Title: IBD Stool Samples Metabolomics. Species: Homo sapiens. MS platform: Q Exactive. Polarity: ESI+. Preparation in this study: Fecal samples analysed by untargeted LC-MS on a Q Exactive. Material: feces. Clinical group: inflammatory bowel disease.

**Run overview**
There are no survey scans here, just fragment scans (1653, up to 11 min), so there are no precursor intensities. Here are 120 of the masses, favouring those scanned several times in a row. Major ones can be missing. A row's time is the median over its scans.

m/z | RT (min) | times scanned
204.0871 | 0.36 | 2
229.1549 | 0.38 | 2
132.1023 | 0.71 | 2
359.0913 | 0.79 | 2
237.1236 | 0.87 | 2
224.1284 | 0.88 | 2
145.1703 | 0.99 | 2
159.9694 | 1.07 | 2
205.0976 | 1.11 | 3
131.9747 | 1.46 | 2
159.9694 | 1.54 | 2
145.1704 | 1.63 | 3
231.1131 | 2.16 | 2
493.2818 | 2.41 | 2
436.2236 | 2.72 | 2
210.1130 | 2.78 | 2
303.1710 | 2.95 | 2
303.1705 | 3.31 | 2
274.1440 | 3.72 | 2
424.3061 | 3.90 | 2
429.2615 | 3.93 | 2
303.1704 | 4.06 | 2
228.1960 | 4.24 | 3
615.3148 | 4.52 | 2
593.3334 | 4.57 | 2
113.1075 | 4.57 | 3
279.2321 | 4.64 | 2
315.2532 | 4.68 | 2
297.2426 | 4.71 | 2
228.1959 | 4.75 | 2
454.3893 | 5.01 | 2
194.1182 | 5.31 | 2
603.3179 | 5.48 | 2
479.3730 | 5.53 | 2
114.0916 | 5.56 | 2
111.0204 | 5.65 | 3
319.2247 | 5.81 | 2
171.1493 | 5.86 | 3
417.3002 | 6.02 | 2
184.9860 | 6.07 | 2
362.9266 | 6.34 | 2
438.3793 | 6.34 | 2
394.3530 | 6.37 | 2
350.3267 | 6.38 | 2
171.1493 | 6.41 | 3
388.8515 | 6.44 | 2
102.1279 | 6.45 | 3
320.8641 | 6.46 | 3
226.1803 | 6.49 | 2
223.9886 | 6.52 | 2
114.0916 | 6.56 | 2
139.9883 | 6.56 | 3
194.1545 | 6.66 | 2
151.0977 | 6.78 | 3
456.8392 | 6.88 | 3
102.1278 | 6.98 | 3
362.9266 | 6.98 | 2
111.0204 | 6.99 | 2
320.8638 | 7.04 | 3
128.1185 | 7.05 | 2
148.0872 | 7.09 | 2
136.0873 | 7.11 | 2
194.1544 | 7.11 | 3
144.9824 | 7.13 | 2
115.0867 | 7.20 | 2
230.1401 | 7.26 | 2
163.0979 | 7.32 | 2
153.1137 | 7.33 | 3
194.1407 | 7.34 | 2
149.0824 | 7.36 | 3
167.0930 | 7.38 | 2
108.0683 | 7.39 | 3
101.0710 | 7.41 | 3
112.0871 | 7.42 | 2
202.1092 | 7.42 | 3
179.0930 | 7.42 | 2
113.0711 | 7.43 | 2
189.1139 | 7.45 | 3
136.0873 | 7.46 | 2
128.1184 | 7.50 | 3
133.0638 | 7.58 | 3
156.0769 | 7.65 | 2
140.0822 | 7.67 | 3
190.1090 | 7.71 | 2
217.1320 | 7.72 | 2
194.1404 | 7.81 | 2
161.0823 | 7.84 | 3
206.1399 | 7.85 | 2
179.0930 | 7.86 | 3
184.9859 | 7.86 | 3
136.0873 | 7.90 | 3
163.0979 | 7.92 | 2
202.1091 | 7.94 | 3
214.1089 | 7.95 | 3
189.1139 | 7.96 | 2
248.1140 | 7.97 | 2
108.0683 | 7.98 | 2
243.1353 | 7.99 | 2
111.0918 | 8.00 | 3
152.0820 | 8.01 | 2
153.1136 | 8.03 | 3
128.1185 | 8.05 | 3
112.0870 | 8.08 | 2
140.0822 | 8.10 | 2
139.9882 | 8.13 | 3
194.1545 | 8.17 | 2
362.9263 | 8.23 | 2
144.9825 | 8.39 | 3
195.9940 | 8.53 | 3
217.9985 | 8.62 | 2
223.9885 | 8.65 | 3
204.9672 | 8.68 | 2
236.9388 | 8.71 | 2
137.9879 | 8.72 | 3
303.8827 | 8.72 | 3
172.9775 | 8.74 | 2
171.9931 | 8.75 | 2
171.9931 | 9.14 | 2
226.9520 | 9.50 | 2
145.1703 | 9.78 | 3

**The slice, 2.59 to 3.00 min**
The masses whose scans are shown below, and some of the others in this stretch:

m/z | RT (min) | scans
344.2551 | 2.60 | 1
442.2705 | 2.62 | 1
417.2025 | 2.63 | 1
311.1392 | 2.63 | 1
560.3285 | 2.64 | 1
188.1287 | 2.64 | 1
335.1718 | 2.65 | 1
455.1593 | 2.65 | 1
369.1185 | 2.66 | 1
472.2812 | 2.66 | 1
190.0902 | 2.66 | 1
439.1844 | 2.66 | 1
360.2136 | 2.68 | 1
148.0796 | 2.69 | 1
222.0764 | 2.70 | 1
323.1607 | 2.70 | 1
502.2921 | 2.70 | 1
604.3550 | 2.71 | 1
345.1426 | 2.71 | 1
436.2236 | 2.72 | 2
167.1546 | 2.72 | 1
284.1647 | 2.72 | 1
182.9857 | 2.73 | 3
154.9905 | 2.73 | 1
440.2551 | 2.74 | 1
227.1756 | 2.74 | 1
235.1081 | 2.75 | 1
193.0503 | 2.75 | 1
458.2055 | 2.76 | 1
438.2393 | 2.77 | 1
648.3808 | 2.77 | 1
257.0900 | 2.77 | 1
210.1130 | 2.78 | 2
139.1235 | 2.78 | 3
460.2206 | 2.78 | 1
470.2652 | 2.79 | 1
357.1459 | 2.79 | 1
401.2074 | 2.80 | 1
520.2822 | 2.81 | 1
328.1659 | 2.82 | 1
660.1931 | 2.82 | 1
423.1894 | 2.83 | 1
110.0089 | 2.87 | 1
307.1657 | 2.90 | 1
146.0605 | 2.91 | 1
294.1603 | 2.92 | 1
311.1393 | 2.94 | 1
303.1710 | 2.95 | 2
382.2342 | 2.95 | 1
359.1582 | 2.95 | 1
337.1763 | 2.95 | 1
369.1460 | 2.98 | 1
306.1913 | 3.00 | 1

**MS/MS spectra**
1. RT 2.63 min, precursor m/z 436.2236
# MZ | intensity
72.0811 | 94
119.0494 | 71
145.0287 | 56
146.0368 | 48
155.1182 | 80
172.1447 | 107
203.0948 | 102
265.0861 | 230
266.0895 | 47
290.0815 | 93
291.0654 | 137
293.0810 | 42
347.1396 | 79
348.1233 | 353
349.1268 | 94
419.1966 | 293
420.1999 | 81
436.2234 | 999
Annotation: C25H30N3O4+; most likely C25H29N3O4 as [M+H]+. No structure assigned. Estimated probability 0.94.
Fragment ions:
- 72.0811 C4H10N+
- 119.0494 C8H7O+
- 145.0287 C9H5O2+
- 146.0368 C9H6O2+•
- 155.1182 C8H15N2O+
- 172.1447 C8H18N3O+
- 203.0948 C12H13NO2+•
- 265.0861 C17H13O3+ (loss of C8H17N3O)
- 290.0815 C18H12NO3+ (loss of C7H18N2O)
- 291.0654 C18H11O4+ (loss of C7H19N3)
- 293.0810 C18H13O4+ (loss of C7H17N3)
- 347.1396 C21H19N2O3+ (loss of C4H11NO)
- 348.1233 C21H18NO4+ (loss of C4H12N2)
- 419.1966 C25H27N2O4+ (loss of NH3)
- 436.2234 precursor
Possible structures for C25H29N3O4 [M+H]+ (probability):
- Cadabicine, O=C1C=Cc2ccc(O)c(c2)Oc2ccc(cc2)C=CC(=O)NCCCNCCCCN1 0.19
- O=C1C=Cc2ccc(cc2)Oc2cc(ccc2O)C=CC(=O)NCCCNCCCCN1 (in silico) 0.06
- not listed 0.75

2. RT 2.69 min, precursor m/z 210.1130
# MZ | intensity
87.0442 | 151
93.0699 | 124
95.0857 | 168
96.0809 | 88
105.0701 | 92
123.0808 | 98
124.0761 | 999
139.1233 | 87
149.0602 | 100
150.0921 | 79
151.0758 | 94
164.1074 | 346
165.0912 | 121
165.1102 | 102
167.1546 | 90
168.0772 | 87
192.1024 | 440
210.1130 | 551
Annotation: Composition C11H16NO3+; not identified further. Estimated probability 0.98.
Fragment ions:
- 87.0442 C4H7O2+ (loss of C7H9NO)
- 93.0699 C7H9+ (loss of C4H7NO3)
- 95.0857 C7H11+ (loss of C4H5NO3)
- 96.0809 C6H10N+ (loss of C5H6O3)
- 105.0701 C8H9+ (loss of C3H7NO3)
- 123.0808 C8H11O+ (loss of C3H5NO2)
- 124.0761 C7H10NO+ (loss of C4H6O2)
- 149.0602 C9H9O2+ (loss of C2H7NO)
- 150.0921 C9H12NO+ (loss of C2H4O2)
- 151.0758 C9H11O2+ (loss of C2H5NO)
- 164.1074 C10H14NO+ (loss of CH2O2)
- 165.0912 C10H13O2+ (loss of CH3NO)
- 192.1024 C11H14NO2+ (loss of H2O)
- 210.1130 precursor

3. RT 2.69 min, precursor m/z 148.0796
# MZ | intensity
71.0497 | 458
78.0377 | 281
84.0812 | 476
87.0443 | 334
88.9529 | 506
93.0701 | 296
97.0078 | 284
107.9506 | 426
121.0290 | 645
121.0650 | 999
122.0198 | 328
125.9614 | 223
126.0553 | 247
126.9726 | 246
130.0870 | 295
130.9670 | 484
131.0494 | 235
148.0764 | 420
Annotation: Composition C6H14NOS+; not identified further. A better scan would help confirm this. Much of the strong signal is not assigned to this ion.

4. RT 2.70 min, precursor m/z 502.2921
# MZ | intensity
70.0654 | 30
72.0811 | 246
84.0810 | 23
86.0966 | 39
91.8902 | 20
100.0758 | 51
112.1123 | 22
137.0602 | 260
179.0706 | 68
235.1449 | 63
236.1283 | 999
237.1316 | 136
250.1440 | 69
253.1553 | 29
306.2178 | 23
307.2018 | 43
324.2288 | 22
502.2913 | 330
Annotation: C27H40N3O6+; most likely C27H39N3O6 as [M+H]+. No structure assigned. Estimated probability 0.97.
Fragment ions:
- 72.0811 C4H10N+
- 100.0758 C5H10NO+
- 137.0602 C8H9O2+
- 179.0706 C10H11O3+
- 235.1449 C13H19N2O2+
- 236.1283 C13H18NO3+
- 250.1440 C14H20NO3+
- 307.2018 C17H27N2O3+ (loss of C10H13NO3)
- 502.2913 precursor
Possible structures for C27H39N3O6 [M+H]+ (probability):
- COc1cc(CCC(=O)NCCCCNCCCNC(=O)CCc2ccc(O)c(OC)c2)ccc1O (in silico) 0.16
- COc1ccc(CCC(=O)NCCCCNCCCNC(=O)CCc2ccc(OC)c(O)c2)cc1O (in silico) 0.03
- not listed 0.81

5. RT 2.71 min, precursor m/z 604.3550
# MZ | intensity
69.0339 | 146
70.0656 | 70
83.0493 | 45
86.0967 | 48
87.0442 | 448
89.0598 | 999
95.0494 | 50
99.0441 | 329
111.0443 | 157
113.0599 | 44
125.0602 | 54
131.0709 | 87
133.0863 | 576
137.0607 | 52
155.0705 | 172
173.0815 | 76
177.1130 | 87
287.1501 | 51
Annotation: C26H54NO14+; most likely C26H50O14 as [M+NH4]+. No structure assigned. Estimated probability 0.94.
Fragment ions:
- 69.0339 C4H5O+
- 83.0493 C5H7O+
- 87.0442 C4H7O2+
- 89.0598 C4H9O2+
- 95.0494 C6H7O+
- 99.0441 C5H7O2+
- 111.0443 C6H7O2+
- 113.0599 C6H9O2+
- 125.0602 C7H9O2+
- 131.0709 C6H11O3+
- 133.0863 C6H13O3+
- 137.0607 C8H9O2+
- 155.0705 C8H11O3+
- 173.0815 C8H13O4+
- 177.1130 C8H17O4+
- 287.1501 C14H23O6+

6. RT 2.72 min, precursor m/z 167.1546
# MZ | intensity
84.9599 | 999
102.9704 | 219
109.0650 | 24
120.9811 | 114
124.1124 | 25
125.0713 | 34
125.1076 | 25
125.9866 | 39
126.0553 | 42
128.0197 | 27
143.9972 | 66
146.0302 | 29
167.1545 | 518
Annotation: Ion formula probably C10H19N2+. The call may need more than this one scan. Much of the strong signal is not assigned to this ion.

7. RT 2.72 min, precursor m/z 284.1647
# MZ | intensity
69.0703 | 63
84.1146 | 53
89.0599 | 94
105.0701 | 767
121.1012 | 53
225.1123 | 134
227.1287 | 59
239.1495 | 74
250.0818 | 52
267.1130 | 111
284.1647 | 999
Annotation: Composition C18H22NO2+; not identified further. Estimated probability 0.96.
Fragment ions:
- 69.0703 C5H9+
- 105.0701 C8H9+ (loss of C10H13NO2)
- 121.1012 C9H13+ (loss of C9H9NO2)
- 284.1647 precursor

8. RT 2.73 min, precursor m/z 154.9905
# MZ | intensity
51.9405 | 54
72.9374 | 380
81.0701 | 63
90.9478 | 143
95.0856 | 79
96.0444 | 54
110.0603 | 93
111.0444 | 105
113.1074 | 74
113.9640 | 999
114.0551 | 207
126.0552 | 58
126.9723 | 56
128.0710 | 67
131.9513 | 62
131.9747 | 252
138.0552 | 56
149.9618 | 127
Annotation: Probably not a sample metabolite as such: iron adduct ion, FeC4H7N2O+. Estimated probability 0.97.

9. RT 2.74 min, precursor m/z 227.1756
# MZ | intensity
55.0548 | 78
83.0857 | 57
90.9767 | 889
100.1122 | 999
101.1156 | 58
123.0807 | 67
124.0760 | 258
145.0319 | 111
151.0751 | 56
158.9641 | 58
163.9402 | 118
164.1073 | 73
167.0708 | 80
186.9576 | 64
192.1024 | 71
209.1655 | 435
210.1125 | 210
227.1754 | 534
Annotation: Ion formula probably C12H23N2O2+. Estimated probability 0.81.
Fragment ions:
- 55.0548 C4H7+ (loss of C8H16N2O2)
- 83.0857 C6H11+ (loss of C6H12N2O2)
- 100.1122 C6H14N+ (loss of C6H9NO2)
- 123.0807 C8H11O+ (loss of C4H12N2O)
- 124.0760 C7H10NO+ (loss of C5H13NO)
- 164.1073 C10H14NO+
- 209.1655 C12H21N2O+ (loss of H2O)
- 227.1754 precursor
Possible structures for C12H22N2O2 [M+H]+ (probability):
- 1,8-diazacyclotetradecane-2,7-dione, O=C1CCCCC(=O)NCCCCCCN1 0.23
- not listed 0.77

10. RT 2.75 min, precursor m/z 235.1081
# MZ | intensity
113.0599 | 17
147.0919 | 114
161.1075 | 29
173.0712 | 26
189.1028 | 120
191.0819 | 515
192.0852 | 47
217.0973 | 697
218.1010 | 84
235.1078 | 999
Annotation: [M+H]+ of C12H14N2O3; best candidate, uncertain: 4-(2-hydroxyethyl)-6,7-dimethyl-1H-quinoxaline-2,3-dione, Cc1cc2[nH]c(=O)c(=O)n(CCO)c2cc1C. Estimated probability 0.56.
Fragment ions:
- 147.0919 C9H11N2+ (loss of C3H4O3)
- 161.1075 C10H13N2+ (loss of C2H2O3)
- 189.1028 C11H13N2O+ (loss of CH2O2)
- 191.0819 C10H11N2O2+ (loss of C2H4O)
- 217.0973 C12H13N2O2+ (loss of H2O)
- 235.1078 precursor
Possible structures for C12H14N2O3 [M+H]+ (probability):
- 4-(2-hydroxyethyl)-6,7-dimethyl-1H-quinoxaline-2,3-dione, Cc1cc2[nH]c(=O)c(=O)n(CCO)c2cc1C 0.56
- not listed 0.44

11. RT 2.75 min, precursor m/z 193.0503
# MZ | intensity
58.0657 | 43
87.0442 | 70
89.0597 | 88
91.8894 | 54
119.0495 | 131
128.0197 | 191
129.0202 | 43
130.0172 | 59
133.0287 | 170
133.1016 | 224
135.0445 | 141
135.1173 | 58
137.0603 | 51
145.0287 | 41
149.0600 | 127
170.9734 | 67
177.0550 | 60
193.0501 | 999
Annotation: Precursor loses CO2 to 149.0600, C2H4O2 to 133.0287, C2H2O3 to 119.0495. Fragments with one fitting formula: 137.0603 C8H9O2+, 87.0442 C4H7O2+, 58.0657 C3H8N+. No confident formula. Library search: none.

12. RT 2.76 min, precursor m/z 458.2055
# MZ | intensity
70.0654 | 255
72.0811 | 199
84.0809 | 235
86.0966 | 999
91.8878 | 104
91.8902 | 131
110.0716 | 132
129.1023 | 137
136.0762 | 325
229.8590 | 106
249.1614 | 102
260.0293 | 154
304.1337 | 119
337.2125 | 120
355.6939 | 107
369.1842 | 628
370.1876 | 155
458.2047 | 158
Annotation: Comes out with scan 1, and together they fit one molecule, C25H29N3O4, as [M+H]+ there and [M+Na]+ here. That would make the ion C25H29N3NaO4+.
Fragment ions:
- 70.0654 C4H8N+
- 72.0811 C4H10N+
- 84.0809 C5H10N+
- 86.0966 C5H12N+
- 110.0716 C5H8N3+
- 129.1023 C6H13N2O+
- 136.0762 C8H10NO+
- 304.1337 C20H18NO2+ (loss of C5H11N2NaO2)
- 458.2047 precursor

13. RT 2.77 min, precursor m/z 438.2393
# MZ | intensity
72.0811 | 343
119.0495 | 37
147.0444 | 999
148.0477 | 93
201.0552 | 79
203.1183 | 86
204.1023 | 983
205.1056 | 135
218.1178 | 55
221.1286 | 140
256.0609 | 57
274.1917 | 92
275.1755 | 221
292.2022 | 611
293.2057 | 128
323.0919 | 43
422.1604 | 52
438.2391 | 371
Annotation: Level 3: C25H31N3O4 | [M+H]+ | Dicoumaroyl Spermidine or isomer | O=C(C=Cc1ccc(O)cc1)NCCCCNCCCNC(=O)C=Cc1ccc(O)cc1.
Fragment ions:
- 72.0811 C4H10N+
- 119.0495 C8H7O+
- 147.0444 C9H7O2+
- 203.1183 C12H15N2O+
- 204.1023 C12H14NO2+
- 221.1286 C12H17N2O2+
- 274.1917 C16H24N3O+ (loss of C9H8O3)
- 275.1755 C16H23N2O2+ (loss of C9H9NO2)
- 292.2022 C16H26N3O2+ (loss of C9H6O2)
- 438.2391 precursor

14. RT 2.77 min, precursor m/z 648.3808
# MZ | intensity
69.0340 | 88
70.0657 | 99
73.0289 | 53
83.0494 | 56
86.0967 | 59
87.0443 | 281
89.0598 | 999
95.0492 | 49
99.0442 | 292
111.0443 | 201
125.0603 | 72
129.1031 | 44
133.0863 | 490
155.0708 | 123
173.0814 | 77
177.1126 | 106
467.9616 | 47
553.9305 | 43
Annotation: C28H58NO15+; most likely C28H54O15 as [M+NH4]+. No structure assigned. Estimated probability 0.82.
Fragment ions:
- 69.0340 C4H5O+
- 73.0289 C3H5O2+
- 83.0494 C5H7O+
- 87.0443 C4H7O2+
- 89.0598 C4H9O2+
- 95.0492 C6H7O+
- 99.0442 C5H7O2+
- 111.0443 C6H7O2+
- 125.0603 C7H9O2+
- 133.0863 C6H13O3+
- 155.0708 C8H11O3+
- 173.0814 C8H13O4+
- 177.1126 C8H17O4+

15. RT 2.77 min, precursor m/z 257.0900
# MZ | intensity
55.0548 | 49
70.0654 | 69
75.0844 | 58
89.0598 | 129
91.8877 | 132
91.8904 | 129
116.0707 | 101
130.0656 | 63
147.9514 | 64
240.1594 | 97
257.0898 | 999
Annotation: Elutes with scan 10, and together they fit one molecule, C12H14N2O3, as [M+H]+ there and [M+Na]+ here. The ion is then C12H14N2NaO3+.

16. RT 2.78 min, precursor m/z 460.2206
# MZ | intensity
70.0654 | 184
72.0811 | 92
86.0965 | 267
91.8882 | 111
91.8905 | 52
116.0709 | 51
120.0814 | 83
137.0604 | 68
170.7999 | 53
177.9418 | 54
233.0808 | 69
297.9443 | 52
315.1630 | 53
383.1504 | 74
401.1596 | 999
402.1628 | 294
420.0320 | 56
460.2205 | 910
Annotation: Elutes with scan 13, and the two masses fit one molecule, C25H31N3O4, as [M+H]+ there and [M+Na]+ here. [M+Na]+ of C25H31N3O4; a weak lead is Dicoumaroyl Spermidine, O=C(C=Cc1ccc(O)cc1)NCCCCNCCCNC(=O)C=Cc1ccc(O)cc1 or something close to it. Another ion of the same compound would help confirm this. Estimated probability 0.60.
Fragment ions:
- 70.0654 C4H8N+
- 72.0811 C4H10N+
- 86.0965 C5H12N+
- 116.0709 C5H10NO2+
- 120.0814 C8H10N+
- 137.0604 C8H9O2+
- 233.0808 C13H13O4+
- 401.1596 C23H24NNaO4+•
- 460.2205 precursor

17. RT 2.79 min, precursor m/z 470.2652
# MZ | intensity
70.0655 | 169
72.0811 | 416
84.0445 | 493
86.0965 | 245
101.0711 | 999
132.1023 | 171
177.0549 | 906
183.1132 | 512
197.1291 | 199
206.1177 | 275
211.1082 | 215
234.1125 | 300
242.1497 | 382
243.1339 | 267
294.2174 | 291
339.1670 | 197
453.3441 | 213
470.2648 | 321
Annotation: C26H36N3O5+; most likely C26H35N3O5 as [M+H]+. No structure assigned. A better scan would help confirm this. Estimated probability 0.73.
Fragment ions:
- 70.0655 C4H8N+
- 72.0811 C4H10N+
- 84.0445 C4H6NO+
- 86.0965 C5H12N+
- 101.0711 C4H9N2O+
- 132.1023 C6H14NO2+
- 177.0549 C10H9O3+
- 183.1132 C9H15N2O2+
- 197.1291 C10H17N2O2+
- 206.1177 C12H16NO2+
- 211.1082 C10H15N2O3+
- 234.1125 C13H16NO3+
- 242.1497 C11H20N3O3+
- 243.1339 C11H19N2O4+
- 294.2174 C16H28N3O2+ (loss of C10H8O3)
- 470.2648 precursor

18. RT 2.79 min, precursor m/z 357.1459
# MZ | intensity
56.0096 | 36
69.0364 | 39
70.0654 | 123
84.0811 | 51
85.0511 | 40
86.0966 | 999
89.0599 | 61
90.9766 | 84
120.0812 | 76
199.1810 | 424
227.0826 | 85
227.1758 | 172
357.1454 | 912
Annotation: Fragments with one fitting formula: 120.0812 C8H10N+, 89.0599 C4H9O2+, 86.0966 C5H12N+, 84.0811 C5H10N+, 70.0654 C4H8N+. Commonly read as 86.0966 (leucine or isoleucine immonium), though other structures fit. No confident formula. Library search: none.

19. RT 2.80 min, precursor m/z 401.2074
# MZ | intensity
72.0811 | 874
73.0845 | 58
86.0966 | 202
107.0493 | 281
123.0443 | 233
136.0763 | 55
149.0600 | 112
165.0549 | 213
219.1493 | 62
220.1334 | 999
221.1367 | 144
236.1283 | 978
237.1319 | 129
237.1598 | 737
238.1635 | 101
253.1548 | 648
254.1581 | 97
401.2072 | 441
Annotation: C22H29N2O5+; most likely C22H28N2O5 as [M+H]+. No structure assigned. Estimated probability 0.97.
Fragment ions:
- 72.0811 C4H10N+
- 86.0966 C5H12N+
- 107.0493 C7H7O+
- 123.0443 C7H7O2+
- 136.0763 C8H10NO+
- 149.0600 C9H9O2+
- 165.0549 C9H9O3+
- 219.1493 C13H19N2O+ (loss of C9H10O4)
- 220.1334 C13H18NO2+ (loss of C9H11NO3)
- 236.1283 C13H18NO3+ (loss of C9H11NO2)
- 237.1598 C13H21N2O2+ (loss of C9H8O3)
- 253.1548 C13H21N2O3+ (loss of C9H8O2)
- 401.2072 precursor
Possible structures for C22H28N2O5 [M+H]+ (probability):
- O=C(CCc1ccc(O)cc1)NCCCCNC(=O)CCc1ccc(O)c(O)c1 (in silico) 0.21
- not listed 0.79

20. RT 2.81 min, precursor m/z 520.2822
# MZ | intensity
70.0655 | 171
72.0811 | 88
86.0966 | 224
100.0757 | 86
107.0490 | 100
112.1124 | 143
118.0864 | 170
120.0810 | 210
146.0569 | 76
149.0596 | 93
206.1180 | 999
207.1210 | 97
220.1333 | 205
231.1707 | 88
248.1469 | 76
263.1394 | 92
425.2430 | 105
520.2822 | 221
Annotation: Fragments with one fitting formula: 120.0810 C8H10N+, 118.0864 C5H12NO2+, 112.1124 C7H14N+, 107.0490 C7H7O+, 100.0757 C5H10NO+, 86.0966 C5H12N+, 72.0811 C4H10N+, 70.0655 C4H8N+. Commonly read as 120.0810 (phenylalanine immonium), 86.0966 (leucine or isoleucine immonium), 70.0655 (proline immonium), though other structures fit. No confident formula. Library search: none.

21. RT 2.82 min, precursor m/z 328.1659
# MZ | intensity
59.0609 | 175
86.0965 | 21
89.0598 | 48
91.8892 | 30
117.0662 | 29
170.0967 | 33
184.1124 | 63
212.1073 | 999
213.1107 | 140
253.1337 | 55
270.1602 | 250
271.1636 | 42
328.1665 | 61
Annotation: Ion formula probably C18H22N3O3+. Estimated probability 0.74.
Fragment ions:
- 59.0609 C2H7N2+
- 184.1124 C13H14N+ (loss of C5H8N2O3)
- 212.1073 C14H14NO+ (loss of C4H8N2O2)
- 253.1337 C16H17N2O+ (loss of C2H5NO2)
- 270.1602 C16H20N3O+ (loss of C2H2O2)
- 328.1665 precursor

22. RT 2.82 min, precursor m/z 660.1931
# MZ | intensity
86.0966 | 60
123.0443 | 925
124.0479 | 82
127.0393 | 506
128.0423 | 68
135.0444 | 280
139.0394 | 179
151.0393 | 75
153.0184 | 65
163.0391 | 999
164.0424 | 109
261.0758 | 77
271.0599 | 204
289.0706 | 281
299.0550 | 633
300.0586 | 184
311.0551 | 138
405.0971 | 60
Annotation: C31H34NO15+; most likely C31H30O15 as [M+NH4]+. No structure assigned. Estimated probability 0.92.
Fragment ions:
- 123.0443 C7H7O2+
- 127.0393 C6H7O3+
- 135.0444 C8H7O2+
- 139.0394 C7H7O3+
- 151.0393 C8H7O3+
- 153.0184 C7H5O4+
- 163.0391 C9H7O3+
- 261.0758 C14H13O5+
- 271.0599 C15H11O5+
- 289.0706 C15H13O6+
- 299.0550 C16H11O6+
- 311.0551 C17H11O6+
- 405.0971 C23H17O7+

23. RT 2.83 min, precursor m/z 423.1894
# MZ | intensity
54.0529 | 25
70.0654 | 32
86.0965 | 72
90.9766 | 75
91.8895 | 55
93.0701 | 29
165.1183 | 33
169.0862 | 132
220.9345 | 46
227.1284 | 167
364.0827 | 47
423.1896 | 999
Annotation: Elutes with scan 19, and the two masses fit one molecule, C22H28N2O5, as [M+H]+ there and [M+Na]+ here. That would make the ion C22H28N2NaO5+.
Fragment ions:
- 70.0654 C4H8N+
- 86.0965 C5H12N+
- 93.0701 C7H9+
- 169.0862 C9H13O3+
- 227.1284 C12H19O4+ (loss of C10H9N2NaO)
- 423.1896 precursor

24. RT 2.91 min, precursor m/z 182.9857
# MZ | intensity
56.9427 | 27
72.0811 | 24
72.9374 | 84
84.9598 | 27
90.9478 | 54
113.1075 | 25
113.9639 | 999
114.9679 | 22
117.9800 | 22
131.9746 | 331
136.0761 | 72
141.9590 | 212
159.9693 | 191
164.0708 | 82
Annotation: Reads as inorganic or metal-containing ion. Estimated probability 0.80.

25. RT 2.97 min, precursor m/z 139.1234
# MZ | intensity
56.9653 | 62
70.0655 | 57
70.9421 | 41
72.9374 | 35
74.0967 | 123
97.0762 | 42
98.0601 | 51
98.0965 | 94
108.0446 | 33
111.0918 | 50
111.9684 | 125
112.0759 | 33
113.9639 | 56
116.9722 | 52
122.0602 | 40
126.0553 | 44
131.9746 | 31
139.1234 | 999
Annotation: Ion formula probably C8H15N2+. A better scan would help confirm this.

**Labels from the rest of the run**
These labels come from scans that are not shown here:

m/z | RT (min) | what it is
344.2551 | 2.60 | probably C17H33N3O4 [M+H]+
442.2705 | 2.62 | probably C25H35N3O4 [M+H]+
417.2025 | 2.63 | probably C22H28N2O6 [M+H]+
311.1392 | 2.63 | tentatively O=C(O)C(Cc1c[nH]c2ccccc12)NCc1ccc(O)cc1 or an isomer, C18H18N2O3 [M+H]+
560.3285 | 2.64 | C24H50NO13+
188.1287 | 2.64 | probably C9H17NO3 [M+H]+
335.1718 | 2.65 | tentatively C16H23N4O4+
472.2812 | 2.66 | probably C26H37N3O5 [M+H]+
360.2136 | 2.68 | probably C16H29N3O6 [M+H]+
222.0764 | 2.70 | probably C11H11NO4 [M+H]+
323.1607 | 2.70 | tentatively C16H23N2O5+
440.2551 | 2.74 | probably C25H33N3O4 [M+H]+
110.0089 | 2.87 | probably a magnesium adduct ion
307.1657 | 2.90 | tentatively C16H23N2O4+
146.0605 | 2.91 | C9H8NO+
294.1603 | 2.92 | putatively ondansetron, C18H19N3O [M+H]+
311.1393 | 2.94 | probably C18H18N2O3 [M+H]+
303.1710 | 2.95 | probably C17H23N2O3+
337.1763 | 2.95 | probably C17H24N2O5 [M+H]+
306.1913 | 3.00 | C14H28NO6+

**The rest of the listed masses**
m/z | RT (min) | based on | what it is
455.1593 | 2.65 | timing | probably [M+K]+ of the molecule that gives 417.2025 (C22H28N2O6)
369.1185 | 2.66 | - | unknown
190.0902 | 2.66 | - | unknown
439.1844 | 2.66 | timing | probably [M+Na]+ of the molecule that gives 417.2025 (C22H28N2O6)
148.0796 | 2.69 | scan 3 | probably C6H14NOS+ (the spectrum may be mixed)
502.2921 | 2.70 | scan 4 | probably C27H39N3O6 [M+H]+
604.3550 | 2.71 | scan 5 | probably C26H50O14 [M+NH4]+
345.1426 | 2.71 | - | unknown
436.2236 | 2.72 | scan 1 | probably C25H29N3O4 [M+H]+
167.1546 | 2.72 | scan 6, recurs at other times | tentatively C10H19N2+ (the spectrum may be mixed) (perhaps background, or a peak's tail)
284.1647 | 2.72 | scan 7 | C18H22NO2+
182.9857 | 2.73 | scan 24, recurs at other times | probably an inorganic or metal-containing ion (perhaps background, or a peak's tail)
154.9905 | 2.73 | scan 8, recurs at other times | probably an iron adduct ion (perhaps background, or a peak's tail)
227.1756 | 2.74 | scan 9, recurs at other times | tentatively C12H23N2O2+ (perhaps background, or a peak's tail)
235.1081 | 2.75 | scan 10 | tentatively 4-(2-hydroxyethyl)-6,7-dimethyl-1H-quinoxaline-2,3-dione, C12H14N2O3 [M+H]+
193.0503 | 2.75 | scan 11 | unknown
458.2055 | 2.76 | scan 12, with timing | probably [M+Na]+ of the molecule that gives 436.2236 (C25H29N3O4)
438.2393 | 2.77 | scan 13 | tentatively Dicoumaroyl Spermidine or an isomer, C25H31N3O4 [M+H]+
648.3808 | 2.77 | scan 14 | probably C28H54O15 [M+NH4]+
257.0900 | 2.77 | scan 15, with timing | probably [M+Na]+ of the molecule that gives 235.1081 (C12H14N2O3)
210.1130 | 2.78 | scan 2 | C11H16NO3+
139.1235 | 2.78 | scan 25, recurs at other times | tentatively C8H15N2+ (perhaps background, or a peak's tail)
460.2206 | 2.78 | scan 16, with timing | probably [M+Na]+ of the molecule that gives 438.2393 (tentatively Dicoumaroyl Spermidine or an isomer)
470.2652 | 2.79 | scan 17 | probably C26H35N3O5 [M+H]+
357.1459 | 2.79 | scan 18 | unknown
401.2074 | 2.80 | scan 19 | probably C22H28N2O5 [M+H]+
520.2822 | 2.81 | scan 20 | unknown
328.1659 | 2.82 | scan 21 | tentatively C18H22N3O3+
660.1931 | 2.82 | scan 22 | probably C31H30O15 [M+NH4]+
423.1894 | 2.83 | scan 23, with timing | probably [M+Na]+ of the molecule that gives 401.2074 (C22H28N2O5)
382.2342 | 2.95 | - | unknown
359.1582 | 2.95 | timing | probably [M+Na]+ of the molecule that gives 337.1763 (C17H24N2O5)
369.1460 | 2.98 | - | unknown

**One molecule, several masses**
- At 2.63 min, 3 masses probably come from one molecule, C22H28N2O6: 417.2025 [M+H]+, 439.1844 [M+Na]+ and 455.1593 [M+K]+.
- At 2.72 min, 2 masses probably come from one molecule, C25H29N3O4: 436.2236 [M+H]+ and 458.2055 [M+Na]+.
- At 2.75 min, 2 masses probably come from one molecule, tentatively 4-(2-hydroxyethyl)-6,7-dimethyl-1H-quinoxaline-2,3-dione (C12H14N2O3): 235.1081 [M+H]+ and 257.0900 [M+Na]+.
- At 2.77 min, 2 masses probably come from one molecule, tentatively Dicoumaroyl Spermidine or an isomer (C25H31N3O4): 438.2393 [M+H]+ and 460.2206 [M+Na]+.
- At 2.80 min, 2 masses probably come from one molecule, C22H28N2O5: 401.2074 [M+H]+ and 423.1894 [M+Na]+.
- At 2.95 min, 2 masses probably come from one molecule, C17H24N2O5: 337.1763 [M+H]+ and 359.1582 [M+Na]+.